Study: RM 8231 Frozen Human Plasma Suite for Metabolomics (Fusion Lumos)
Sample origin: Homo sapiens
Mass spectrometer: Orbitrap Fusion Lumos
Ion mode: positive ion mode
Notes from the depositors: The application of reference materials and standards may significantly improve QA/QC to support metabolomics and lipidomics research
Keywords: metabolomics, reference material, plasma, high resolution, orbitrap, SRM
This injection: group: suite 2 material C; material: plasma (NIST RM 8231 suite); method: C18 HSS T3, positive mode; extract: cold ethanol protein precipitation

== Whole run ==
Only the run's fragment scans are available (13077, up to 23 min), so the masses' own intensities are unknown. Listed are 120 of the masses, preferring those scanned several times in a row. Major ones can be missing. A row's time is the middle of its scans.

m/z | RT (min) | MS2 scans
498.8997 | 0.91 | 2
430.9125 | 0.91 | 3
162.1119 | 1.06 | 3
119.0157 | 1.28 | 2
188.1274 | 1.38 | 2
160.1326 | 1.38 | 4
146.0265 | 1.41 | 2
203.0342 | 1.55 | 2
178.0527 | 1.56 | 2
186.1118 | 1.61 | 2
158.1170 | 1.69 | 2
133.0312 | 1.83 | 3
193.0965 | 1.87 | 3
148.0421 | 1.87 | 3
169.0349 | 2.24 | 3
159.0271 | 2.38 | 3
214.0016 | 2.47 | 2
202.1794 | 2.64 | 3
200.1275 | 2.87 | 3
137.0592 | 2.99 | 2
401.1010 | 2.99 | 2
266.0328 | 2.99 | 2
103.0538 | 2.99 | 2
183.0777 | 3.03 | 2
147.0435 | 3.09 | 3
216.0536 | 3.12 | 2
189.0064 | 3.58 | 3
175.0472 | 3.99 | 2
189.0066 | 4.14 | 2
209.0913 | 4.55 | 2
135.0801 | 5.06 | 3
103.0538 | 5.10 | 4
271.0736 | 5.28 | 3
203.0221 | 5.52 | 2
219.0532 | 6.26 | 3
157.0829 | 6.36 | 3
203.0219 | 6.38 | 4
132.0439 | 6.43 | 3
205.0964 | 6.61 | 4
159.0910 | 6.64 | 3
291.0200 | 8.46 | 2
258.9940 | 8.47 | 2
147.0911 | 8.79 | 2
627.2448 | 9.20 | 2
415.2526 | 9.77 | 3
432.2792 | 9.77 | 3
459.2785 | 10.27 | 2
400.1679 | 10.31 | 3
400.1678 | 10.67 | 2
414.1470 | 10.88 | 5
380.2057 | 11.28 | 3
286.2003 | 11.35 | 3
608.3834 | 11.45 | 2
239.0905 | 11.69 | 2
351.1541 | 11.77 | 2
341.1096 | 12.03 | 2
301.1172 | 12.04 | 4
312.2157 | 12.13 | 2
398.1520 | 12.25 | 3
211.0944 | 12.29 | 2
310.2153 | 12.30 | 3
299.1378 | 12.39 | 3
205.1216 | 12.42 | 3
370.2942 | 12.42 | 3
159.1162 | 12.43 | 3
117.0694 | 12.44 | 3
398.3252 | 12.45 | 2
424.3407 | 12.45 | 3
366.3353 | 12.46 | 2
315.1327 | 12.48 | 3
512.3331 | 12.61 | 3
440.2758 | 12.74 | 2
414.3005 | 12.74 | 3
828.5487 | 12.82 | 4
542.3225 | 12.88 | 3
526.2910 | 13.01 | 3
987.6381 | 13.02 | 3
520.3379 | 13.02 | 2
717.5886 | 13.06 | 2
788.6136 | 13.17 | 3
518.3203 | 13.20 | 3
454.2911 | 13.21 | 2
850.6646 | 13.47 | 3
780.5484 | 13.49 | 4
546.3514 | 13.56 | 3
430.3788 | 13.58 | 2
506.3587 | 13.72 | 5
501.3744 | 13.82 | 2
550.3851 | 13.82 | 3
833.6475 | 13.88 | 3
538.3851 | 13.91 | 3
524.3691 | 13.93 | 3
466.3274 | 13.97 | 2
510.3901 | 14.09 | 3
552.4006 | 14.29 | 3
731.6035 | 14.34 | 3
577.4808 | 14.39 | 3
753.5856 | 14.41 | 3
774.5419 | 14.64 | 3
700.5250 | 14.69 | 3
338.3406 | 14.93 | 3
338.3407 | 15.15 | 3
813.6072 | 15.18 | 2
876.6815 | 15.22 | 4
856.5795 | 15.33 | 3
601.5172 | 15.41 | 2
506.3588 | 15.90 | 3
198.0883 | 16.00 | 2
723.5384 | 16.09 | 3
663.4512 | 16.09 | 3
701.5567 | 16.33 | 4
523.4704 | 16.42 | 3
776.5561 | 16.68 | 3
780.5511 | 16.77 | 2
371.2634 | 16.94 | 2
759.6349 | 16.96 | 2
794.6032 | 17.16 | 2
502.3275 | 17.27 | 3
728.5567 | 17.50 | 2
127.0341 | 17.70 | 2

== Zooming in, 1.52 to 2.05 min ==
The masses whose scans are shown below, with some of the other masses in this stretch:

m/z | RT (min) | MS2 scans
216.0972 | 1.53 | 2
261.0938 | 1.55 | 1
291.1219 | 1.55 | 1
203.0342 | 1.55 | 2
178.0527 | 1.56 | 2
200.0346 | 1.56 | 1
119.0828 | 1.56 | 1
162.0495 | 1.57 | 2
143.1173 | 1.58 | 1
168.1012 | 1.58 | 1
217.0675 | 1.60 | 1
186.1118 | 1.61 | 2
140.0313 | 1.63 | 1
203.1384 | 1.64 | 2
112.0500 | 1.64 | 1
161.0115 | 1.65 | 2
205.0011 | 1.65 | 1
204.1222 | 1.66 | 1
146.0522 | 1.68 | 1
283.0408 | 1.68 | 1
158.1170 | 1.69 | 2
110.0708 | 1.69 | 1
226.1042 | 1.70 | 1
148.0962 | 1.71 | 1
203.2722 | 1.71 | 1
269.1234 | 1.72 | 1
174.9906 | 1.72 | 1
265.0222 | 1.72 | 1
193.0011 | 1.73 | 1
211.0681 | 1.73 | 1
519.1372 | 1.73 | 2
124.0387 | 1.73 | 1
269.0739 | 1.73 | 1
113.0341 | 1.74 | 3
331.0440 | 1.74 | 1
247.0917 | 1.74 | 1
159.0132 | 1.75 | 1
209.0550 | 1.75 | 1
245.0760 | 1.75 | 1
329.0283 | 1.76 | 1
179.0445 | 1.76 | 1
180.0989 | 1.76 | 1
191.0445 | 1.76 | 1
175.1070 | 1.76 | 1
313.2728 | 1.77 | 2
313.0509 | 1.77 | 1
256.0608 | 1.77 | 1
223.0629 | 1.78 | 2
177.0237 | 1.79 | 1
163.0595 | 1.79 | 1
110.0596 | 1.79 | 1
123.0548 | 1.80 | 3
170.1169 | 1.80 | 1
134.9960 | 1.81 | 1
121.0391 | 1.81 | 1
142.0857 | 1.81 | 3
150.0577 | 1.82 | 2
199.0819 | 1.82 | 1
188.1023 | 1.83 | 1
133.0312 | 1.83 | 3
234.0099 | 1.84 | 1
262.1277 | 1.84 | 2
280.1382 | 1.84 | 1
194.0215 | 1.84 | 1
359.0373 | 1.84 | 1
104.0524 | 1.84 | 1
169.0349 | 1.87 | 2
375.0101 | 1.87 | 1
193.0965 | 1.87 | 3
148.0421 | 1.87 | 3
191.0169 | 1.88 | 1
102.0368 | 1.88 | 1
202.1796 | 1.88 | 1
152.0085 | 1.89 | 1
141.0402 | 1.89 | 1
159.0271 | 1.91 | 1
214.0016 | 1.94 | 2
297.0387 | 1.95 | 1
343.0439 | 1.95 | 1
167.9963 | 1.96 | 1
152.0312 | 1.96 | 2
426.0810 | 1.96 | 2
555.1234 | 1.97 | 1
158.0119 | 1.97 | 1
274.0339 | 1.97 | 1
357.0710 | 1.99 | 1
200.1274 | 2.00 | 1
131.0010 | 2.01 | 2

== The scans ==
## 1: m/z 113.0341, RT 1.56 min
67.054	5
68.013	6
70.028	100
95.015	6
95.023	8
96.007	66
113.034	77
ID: Tentatively Uracil, O=c1cc[nH]c(=O)[nH]1 (C4H4N2O2, [M+H]+).
Peak assignments: 113.034 C4H5N2O2+ precursor; 96.007 C4H2NO2+ loss of NH3; 95.023 C4H3N2O+ loss of H2O; 70.028 C3H4NO+ loss of HNCO; 68.013 C3H2NO+ loss of CH3NO
Candidates for C4H4N2O2 [M+H]+, with the chance of each: Uracil, O=c1cc[nH]c(=O)[nH]1 (61%); none of these (39%)

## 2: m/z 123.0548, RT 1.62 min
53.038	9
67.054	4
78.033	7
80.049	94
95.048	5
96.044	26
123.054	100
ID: Neutral formula C6H6N2O ([M+H]+); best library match Nicotinamide, SMILES NC(=O)c1cccnc1. Isomers are not excluded.
Peak assignments: 123.054 C6H7N2O+ precursor; 96.044 C5H6NO+ loss of HCN; 80.049 C5H6N+ loss of HNCO; 78.033 C5H4N+ loss of CH3NO; 53.038 C4H5+ loss of C2H2N2O

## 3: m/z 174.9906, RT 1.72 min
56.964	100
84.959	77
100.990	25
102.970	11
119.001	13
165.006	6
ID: Likely calcium adduct ion: CaC4H7O5+.

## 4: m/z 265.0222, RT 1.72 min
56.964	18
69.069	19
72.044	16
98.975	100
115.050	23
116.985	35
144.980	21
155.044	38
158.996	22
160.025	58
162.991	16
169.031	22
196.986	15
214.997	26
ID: Likely calcium adduct ion: CaC7H13O8+. This scan alone may not settle the call.

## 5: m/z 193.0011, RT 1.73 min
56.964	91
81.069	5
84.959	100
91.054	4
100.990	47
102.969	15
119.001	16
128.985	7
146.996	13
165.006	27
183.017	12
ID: Likely calcium adduct ion: CaC4H9O6+.

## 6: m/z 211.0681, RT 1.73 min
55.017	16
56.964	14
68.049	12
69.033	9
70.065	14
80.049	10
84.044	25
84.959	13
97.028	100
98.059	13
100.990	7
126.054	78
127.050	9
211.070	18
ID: Ion C9H11N2O4+, likely [M+H]+ of C9H10N2O4; structure open.
Peak assignments: 211.070 C9H11N2O4+ precursor; 127.050 C5H7N2O2+ loss of C4H4O2; 126.054 C6H8NO2+ loss of C3H3NO2; 98.059 C5H8NO+; 97.028 C5H5O2+; 84.044 C4H6NO+; 80.049 C5H6N+; 70.065 C4H8N+; 69.033 C4H5O+; 68.049 C4H6N+; 55.017 C3H3O+

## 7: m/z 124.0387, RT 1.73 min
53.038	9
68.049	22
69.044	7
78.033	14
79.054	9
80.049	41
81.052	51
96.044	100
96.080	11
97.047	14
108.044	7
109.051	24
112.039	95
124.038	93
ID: Ion C6H6NO2+, likely [M+H]+ of C6H5NO2; structure open.
Peak assignments: 124.038 C6H6NO2+ precursor; 96.044 C5H6NO+ loss of CO; 80.049 C5H6N+ loss of CO2; 78.033 C5H4N+ loss of CH2O2; 68.049 C4H6N+ loss of C2O2; 53.038 C4H5+ loss of C2HNO2

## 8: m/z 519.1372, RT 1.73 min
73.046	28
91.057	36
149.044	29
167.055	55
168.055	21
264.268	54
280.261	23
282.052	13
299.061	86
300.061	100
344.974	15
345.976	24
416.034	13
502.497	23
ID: Likely siloxane background ion. This scan alone may not settle the call.

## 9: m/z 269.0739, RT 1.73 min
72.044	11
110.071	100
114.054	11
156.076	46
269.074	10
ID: Composition C9H14N2NaO6+; not identified further. Another ion of the same compound would help confirm this.

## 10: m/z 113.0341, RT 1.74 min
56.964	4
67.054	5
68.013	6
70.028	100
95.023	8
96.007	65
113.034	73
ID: Tentatively Uracil, O=c1cc[nH]c(=O)[nH]1 (C4H4N2O2, [M+H]+).
Peak assignments: 113.034 C4H5N2O2+ precursor; 96.007 C4H2NO2+ loss of NH3; 95.023 C4H3N2O+ loss of H2O; 70.028 C3H4NO+ loss of HNCO; 68.013 C3H2NO+ loss of CH3NO
Candidates for C4H4N2O2 [M+H]+, with the chance of each: Uracil, O=c1cc[nH]c(=O)[nH]1 (61%); none of these (39%)

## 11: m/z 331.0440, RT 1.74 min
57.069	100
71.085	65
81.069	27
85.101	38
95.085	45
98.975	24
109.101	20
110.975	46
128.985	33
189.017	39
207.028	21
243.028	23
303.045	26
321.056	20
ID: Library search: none. No confident formula. By mass alone: 109.101 C8H13+, 95.085 C7H11+, 85.101 C6H13+, 81.069 C6H9+, 71.085 C5H11+, 57.069 C4H9+.

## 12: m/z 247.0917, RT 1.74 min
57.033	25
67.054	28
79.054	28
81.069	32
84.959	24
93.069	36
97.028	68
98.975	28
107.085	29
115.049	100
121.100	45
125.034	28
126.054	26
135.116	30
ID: Likely 5,6-Dihydrouridine, O=C1CCN(C2OC(CO)C(O)C2O)C(=O)N1 (C9H14N2O6, [M+H]+).
Peak assignments: 126.054 C6H8NO2+; 125.034 C5H5N2O2+; 115.049 C4H7N2O2+ (piece *N1CCC(=O)NC1=O); 107.085 C8H11+; 97.028 C5H5O2+; 93.069 C7H9+; 81.069 C6H9+; 79.054 C6H7+; 67.054 C5H7+; 57.033 C3H5O+
Candidates for C9H14N2O6 [M+H]+, with the chance of each: 5,6-Dihydrouridine, O=C1CCN(C2OC(CO)C(O)C2O)C(=O)N1 (75%); O=C1NCC(C2OC(CO)C(O)C2O)C(=O)N1 (3%); none of these (22%)

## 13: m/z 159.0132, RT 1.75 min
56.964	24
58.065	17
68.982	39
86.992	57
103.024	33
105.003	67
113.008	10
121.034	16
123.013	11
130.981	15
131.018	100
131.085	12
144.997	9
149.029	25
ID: Likely magnesium adduct ion: MgC4H7O5+.

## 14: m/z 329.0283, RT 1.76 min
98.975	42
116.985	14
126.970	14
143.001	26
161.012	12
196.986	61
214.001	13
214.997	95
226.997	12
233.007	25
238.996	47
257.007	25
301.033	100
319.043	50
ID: Likely metal adduct ion.

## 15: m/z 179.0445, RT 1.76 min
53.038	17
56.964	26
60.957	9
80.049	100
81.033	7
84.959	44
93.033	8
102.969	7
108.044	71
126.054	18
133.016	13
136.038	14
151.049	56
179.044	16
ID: Best ion formula, uncertain: C8H7N2O3+.
Peak assignments: 179.044 C8H7N2O3+ precursor; 151.049 C7H7N2O2+ loss of CO; 136.038 C7H6NO2+ loss of HNCO; 108.044 C6H6NO+ loss of C2HNO2; 93.033 C6H5O+ loss of C2H2N2O2; 81.033 C5H5O+ loss of C3H2N2O2; 80.049 C5H6N+ loss of C3HNO3; 53.038 C4H5+
Candidates for C8H8N2O4 [M+H-H2O]+, with the chance of each: 4-(2,4-dioxo-1H-pyrimidin-5-yl)but-3-enoic acid, O=C(O)CC=Cc1c[nH]c(=O)[nH]c1=O (10%); none of these (90%)

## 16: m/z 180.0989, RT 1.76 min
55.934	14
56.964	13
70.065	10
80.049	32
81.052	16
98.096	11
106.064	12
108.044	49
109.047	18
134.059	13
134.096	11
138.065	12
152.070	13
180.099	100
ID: Best ion formula, uncertain: C8H15NNaO2+. Another ion of the same compound would help confirm this.

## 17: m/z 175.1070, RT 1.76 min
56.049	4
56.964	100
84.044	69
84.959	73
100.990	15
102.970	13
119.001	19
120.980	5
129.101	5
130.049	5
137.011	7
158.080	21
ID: Composition C7H15N2O3+; not identified further. Much of the strong signal is not assigned to this ion.

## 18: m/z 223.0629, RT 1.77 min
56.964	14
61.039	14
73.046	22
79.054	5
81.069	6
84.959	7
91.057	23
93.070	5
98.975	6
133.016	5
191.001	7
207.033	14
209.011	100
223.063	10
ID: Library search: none. No confident formula. By mass alone: 93.070 C7H9+, 81.069 C6H9+.

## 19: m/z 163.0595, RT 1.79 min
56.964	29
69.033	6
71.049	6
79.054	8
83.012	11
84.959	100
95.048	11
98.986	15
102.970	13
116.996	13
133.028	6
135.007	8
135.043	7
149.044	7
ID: Best ion formula, uncertain: C6H11O5+. Much of the strong signal is not assigned to this ion.

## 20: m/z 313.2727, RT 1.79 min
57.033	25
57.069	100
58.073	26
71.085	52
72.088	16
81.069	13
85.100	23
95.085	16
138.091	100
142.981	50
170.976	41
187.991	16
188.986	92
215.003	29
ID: Composition C19H37O3+; not identified further. Much of the strong signal is not assigned to this ion.

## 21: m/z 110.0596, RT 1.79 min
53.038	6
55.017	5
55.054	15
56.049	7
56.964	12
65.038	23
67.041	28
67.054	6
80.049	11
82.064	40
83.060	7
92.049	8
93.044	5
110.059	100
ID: Ion C6H8NO+, likely [M+H]+ of C6H7NO; structure open.
Peak assignments: 110.059 C6H8NO+ precursor; 92.049 C6H6N+ loss of H2O; 82.064 C5H8N+ loss of CO; 80.049 C5H6N+ loss of CH2O; 67.054 C5H7+ loss of HNCO; 65.038 C5H5+ loss of CH3NO; 56.049 C3H6N+ loss of C3H2O; 55.054 C4H7+ loss of C2HNO; 55.017 C3H3O+ loss of C3H5N; 53.038 C4H5+ loss of C2H3NO

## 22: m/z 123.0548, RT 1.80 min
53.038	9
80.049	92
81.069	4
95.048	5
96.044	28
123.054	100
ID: [M+H]+, C6H6N2O, NC(=O)c1cccnc1, Nicotinamide [level 2] No standard was run, so an isomer is possible.
Peak assignments: 123.054 C6H7N2O+ precursor; 96.044 C5H6NO+ loss of HCN; 80.049 C5H6N+ loss of HNCO; 53.038 C4H5+ loss of C2H2N2O

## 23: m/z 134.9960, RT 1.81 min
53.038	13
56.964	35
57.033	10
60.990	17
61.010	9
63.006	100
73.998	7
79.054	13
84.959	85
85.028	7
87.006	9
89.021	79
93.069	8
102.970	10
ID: Likely calcium adduct ion: CaC2H7O4+.

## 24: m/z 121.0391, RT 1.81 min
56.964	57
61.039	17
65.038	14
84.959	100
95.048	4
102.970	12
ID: Best ion formula, uncertain: C6H5N2O+. Much of the strong signal is not assigned to this ion.

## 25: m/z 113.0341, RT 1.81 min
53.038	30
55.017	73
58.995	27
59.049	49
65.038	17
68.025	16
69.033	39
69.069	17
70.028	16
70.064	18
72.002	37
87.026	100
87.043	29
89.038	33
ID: Composition C4H5N2O2+; not identified further. This scan alone may not settle the call. Much of the strong signal is not assigned to this ion.

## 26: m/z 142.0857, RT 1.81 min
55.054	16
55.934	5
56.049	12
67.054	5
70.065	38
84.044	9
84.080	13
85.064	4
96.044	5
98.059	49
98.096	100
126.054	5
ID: Composition C7H12NO2+; not identified further. Possibly formed in the source.
Peak assignments: 126.054 C6H8NO2+ loss of CH4; 98.096 C6H12N+ loss of CO2; 98.059 C5H8NO+ loss of C2H4O; 96.044 C5H6NO+ loss of C2H6O; 85.064 C5H9O+ loss of C2H3NO; 84.080 C5H10N+ loss of C2H2O2; 84.044 C4H6NO+ loss of C3H6O; 70.065 C4H8N+ loss of C3H4O2; 67.054 C5H7+ loss of C2H5NO2; 56.049 C3H6N+ loss of C4H6O2; 55.054 C4H7+ loss of C3H5NO2

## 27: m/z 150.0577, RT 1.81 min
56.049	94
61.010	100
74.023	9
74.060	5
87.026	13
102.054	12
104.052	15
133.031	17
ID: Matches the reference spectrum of Methionine. Formula C5H11NO2S, ion [M+H]+, structure CSCCC(N)C(=O)O.
Peak assignments: 133.031 C5H9O2S+ loss of NH3; 104.052 C4H10NS+ loss of CH2O2; 102.054 C4H8NO2+ loss of CH4S; 87.026 C4H7S+ loss of CH5NO2; 74.060 C3H8NO+ loss of C2H4OS; 74.023 C2H4NO2+ loss of C3H8S; 61.010 C2H5S+ loss of C3H7NO2; 56.049 C3H6N+ loss of C2H6O2S

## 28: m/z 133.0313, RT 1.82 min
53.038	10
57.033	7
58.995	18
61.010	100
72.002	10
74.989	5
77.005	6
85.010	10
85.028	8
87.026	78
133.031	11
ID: Comes out with scan 27, and together they fit one molecule, C5H11NO2S, as [M+H]+ there and [M+H-NH3]+ here. The ion is then C5H9O2S+.
Peak assignments: 133.031 C5H9O2S+ precursor; 87.026 C4H7S+ loss of CH2O2; 85.028 C4H5O2+ loss of CH4S; 85.010 C4H5S+ loss of CH4O2; 77.005 C2H5OS+ loss of C3H4O; 74.989 C2H3OS+ loss of C3H6O; 61.010 C2H5S+ loss of C3H4O2; 58.995 C2H3S+ loss of C3H6O2; 57.033 C3H5O+ loss of C2H4OS; 53.038 C4H5+ loss of CH4O2S

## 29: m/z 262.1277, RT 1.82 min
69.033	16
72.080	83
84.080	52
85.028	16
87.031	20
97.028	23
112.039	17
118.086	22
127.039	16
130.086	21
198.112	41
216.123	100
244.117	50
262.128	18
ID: Composition C11H20NO6+; not identified further.
Peak assignments: 262.128 C11H20NO6+ precursor; 198.112 C10H16NO3+ loss of CH2O2 + H2O; 130.086 C6H12NO2+; 127.039 C6H7O3+; 118.086 C5H12NO2+; 112.039 C5H6NO2+; 97.028 C5H5O2+; 85.028 C4H5O2+; 84.080 C5H10N+; 72.080 C4H10N+; 69.033 C4H5O+
Candidates for C11H21NO7 [M+H-H2O]+, with the chance of each: N-(1-Deoxy-1-fructosyl)valine, CC(C)C(NCC1(O)OC(CO)C(O)C1O)C(=O)O (16%); CC(C)C(NCC(=O)C(O)C(O)C(O)CO)C(=O)O (10%); N-(1-deoxy-fructopyranos-1-yl)-valine betaine, CC(C)C(NCC1(O)OCC(O)C(O)C1O)C(=O)O (4%); none of these (70%)

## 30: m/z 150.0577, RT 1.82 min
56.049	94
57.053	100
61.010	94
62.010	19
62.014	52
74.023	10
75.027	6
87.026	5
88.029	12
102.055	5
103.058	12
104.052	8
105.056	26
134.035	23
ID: Composition C5H12NO2S+; not identified further.

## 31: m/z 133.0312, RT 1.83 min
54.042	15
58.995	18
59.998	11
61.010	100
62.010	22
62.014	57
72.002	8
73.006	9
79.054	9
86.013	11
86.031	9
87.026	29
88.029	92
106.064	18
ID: Elutes with scan 27, and together they fit one molecule, C5H11NO2S, as [M+H]+ there and [M+H-NH3]+ here. The ion is then C5H9O2S+.

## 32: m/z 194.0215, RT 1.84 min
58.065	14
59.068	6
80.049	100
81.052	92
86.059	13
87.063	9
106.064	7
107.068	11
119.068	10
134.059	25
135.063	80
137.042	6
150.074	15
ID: Elutes with scan 27, and together they fit one molecule, C5H11NO2S, as [M+H]+ there and [M+2Na-H]+ here. Going by this scan only: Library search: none. No confident formula. By mass alone: 86.059 C4H8NO+, 80.049 C5H6N+, 58.065 C3H8N+.

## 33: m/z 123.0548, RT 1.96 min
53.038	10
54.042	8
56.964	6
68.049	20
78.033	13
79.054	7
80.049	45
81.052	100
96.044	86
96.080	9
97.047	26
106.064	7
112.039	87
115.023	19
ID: Ion C6H7N2O+, likely [M+H]+ of C6H6N2O; structure open. Much of the strong signal is not assigned to this ion.

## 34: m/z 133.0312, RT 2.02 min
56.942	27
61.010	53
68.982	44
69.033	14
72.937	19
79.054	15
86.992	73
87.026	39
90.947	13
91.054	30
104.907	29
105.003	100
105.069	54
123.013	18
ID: This mass peaks at the same time as that of scan 27, and together they fit one molecule, C5H11NO2S, as [M+H]+ there and [M+H-NH3]+ here. So this ion is probably C5H9O2S+.

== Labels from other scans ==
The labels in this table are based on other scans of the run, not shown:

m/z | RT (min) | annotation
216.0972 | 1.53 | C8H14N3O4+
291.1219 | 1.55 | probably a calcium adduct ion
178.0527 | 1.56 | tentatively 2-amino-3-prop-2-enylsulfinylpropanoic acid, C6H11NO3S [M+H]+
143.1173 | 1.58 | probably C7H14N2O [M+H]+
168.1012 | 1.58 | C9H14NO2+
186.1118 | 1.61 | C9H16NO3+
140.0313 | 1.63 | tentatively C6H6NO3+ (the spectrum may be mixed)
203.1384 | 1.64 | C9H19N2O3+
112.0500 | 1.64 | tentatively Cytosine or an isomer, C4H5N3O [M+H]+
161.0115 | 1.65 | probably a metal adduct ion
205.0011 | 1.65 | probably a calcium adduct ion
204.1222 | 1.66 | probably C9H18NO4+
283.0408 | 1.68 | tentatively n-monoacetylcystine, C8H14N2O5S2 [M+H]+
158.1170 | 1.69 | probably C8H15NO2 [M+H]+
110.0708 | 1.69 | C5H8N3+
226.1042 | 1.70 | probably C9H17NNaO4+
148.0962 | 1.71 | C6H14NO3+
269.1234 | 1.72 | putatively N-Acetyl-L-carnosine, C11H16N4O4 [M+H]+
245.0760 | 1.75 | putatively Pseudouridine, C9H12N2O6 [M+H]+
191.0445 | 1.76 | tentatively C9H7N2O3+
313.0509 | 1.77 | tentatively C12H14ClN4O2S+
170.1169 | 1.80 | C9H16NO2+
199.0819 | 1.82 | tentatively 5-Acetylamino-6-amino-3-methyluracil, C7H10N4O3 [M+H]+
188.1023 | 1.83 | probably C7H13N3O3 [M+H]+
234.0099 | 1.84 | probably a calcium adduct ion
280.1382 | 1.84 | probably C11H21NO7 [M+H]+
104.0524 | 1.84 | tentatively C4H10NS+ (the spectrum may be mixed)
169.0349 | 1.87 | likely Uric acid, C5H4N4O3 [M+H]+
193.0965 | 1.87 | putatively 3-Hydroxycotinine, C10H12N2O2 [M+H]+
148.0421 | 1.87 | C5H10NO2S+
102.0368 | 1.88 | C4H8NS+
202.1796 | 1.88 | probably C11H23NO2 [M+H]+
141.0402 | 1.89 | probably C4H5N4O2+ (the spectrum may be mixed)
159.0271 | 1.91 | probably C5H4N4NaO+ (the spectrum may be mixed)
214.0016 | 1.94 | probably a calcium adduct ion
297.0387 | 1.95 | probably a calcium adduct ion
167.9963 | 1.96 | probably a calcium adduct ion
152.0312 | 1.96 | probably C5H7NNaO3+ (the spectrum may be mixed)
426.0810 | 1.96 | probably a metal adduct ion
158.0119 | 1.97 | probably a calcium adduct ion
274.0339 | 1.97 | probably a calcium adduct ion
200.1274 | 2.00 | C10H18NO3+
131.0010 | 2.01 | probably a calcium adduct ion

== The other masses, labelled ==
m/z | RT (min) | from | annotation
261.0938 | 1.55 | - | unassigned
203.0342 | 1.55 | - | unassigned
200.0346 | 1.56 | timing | probably [M+Na]+ of the molecule that gives 178.0527 (tentatively 2-amino-3-prop-2-enylsulfinylpropanoic acid)
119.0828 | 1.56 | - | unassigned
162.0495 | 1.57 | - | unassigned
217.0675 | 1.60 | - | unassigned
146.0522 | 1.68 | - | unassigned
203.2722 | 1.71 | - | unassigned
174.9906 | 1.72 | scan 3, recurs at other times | probably a calcium adduct ion (perhaps background, or a peak's tail)
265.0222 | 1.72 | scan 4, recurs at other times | probably a calcium adduct ion (perhaps background, or a peak's tail)
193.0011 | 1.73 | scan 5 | probably a calcium adduct ion
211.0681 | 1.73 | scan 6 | probably C9H10N2O4 [M+H]+
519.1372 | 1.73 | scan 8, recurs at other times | probably a siloxane background ion (perhaps background, or a peak's tail)
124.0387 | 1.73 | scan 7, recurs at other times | probably C6H5NO2 [M+H]+ (perhaps background, or a peak's tail)
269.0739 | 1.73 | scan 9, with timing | probably [M+Na]+ of the molecule that gives 247.0917 (likely 5,6-Dihydrouridine)
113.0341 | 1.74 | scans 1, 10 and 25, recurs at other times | tentatively Uracil, C4H4N2O2 [M+H]+ (perhaps background, or a peak's tail)
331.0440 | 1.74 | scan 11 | unassigned
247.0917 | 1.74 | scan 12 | likely 5,6-Dihydrouridine, C9H14N2O6 [M+H]+
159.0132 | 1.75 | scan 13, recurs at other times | probably a magnesium adduct ion (perhaps background, or a peak's tail)
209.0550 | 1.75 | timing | probably [M+H-2H2O]+ of the molecule that gives 245.0760 (putatively Pseudouridine)
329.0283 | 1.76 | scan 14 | probably a metal adduct ion
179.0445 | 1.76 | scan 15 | tentatively C8H7N2O3+
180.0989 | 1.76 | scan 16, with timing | probably [M+Na]+ of the molecule that gives 158.1170 (C8H15NO2)
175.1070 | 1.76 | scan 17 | probably C7H15N2O3+ (the spectrum may be mixed)
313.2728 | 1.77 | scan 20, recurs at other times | probably C19H37O3+ (the spectrum may be mixed) (perhaps background, or a peak's tail)
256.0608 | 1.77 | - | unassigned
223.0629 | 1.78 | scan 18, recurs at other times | unassigned (perhaps background, or a peak's tail)
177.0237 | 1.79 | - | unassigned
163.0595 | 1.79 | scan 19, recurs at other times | tentatively C6H11O5+ (the spectrum may be mixed) (perhaps background, or a peak's tail)
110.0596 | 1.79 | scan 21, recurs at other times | probably C6H7NO [M+H]+ (perhaps background, or a peak's tail)
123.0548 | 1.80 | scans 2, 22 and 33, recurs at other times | putatively Nicotinamide, C6H6N2O [M+H]+ (perhaps background, or a peak's tail)
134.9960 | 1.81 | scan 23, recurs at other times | probably a calcium adduct ion (perhaps background, or a peak's tail)
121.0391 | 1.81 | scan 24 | tentatively C6H5N2O+ (the spectrum may be mixed)
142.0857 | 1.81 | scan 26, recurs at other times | C7H12NO2+ (perhaps background, or a peak's tail)
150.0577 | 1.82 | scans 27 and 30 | putatively Methionine, C5H11NO2S [M+H]+
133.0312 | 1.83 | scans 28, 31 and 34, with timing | probably [M+H-NH3]+ of the molecule that gives 150.0577 (putatively Methionine)
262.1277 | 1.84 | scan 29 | C11H20NO6+
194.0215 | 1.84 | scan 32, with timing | probably [M+2Na-H]+ of the molecule that gives 150.0577 (putatively Methionine)
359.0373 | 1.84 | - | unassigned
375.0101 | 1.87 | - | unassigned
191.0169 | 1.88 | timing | probably [M+Na]+ of the molecule that gives 169.0349 (likely Uric acid)
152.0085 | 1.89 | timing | probably [M+H-NH3]+ of the molecule that gives 169.0349 (likely Uric acid)
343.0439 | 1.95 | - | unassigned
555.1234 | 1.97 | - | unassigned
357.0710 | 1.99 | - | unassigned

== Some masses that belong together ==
- At 1.56 min, 2 masses probably come from one molecule, tentatively 2-amino-3-prop-2-enylsulfinylpropanoic acid (C6H11NO3S): 178.0527 [M+H]+ and 200.0346 [M+Na]+.
- At 1.69 min, 2 masses probably come from one molecule, C8H15NO2: 158.1170 [M+H]+ and 180.0989 [M+Na]+.
- At 1.74 min, 2 masses probably come from one molecule, likely 5,6-Dihydrouridine (C9H14N2O6): 247.0917 [M+H]+ and 269.0739 [M+Na]+.
- At 1.75 min, 2 masses probably come from one molecule, putatively Pseudouridine (C9H12N2O6): 245.0760 [M+H]+ and 209.0550 [M+H-2H2O]+.
- At 1.82 min, 3 masses probably come from one molecule, putatively Methionine (C5H11NO2S): 150.0577 [M+H]+, 194.0215 [M+2Na-H]+ and 133.0312 [M+H-NH3]+.
- At 1.87 min, 3 masses probably come from one molecule, likely Uric acid (C5H4N4O3): 169.0349 [M+H]+, 191.0169 [M+Na]+ and 152.0085 [M+H-NH3]+.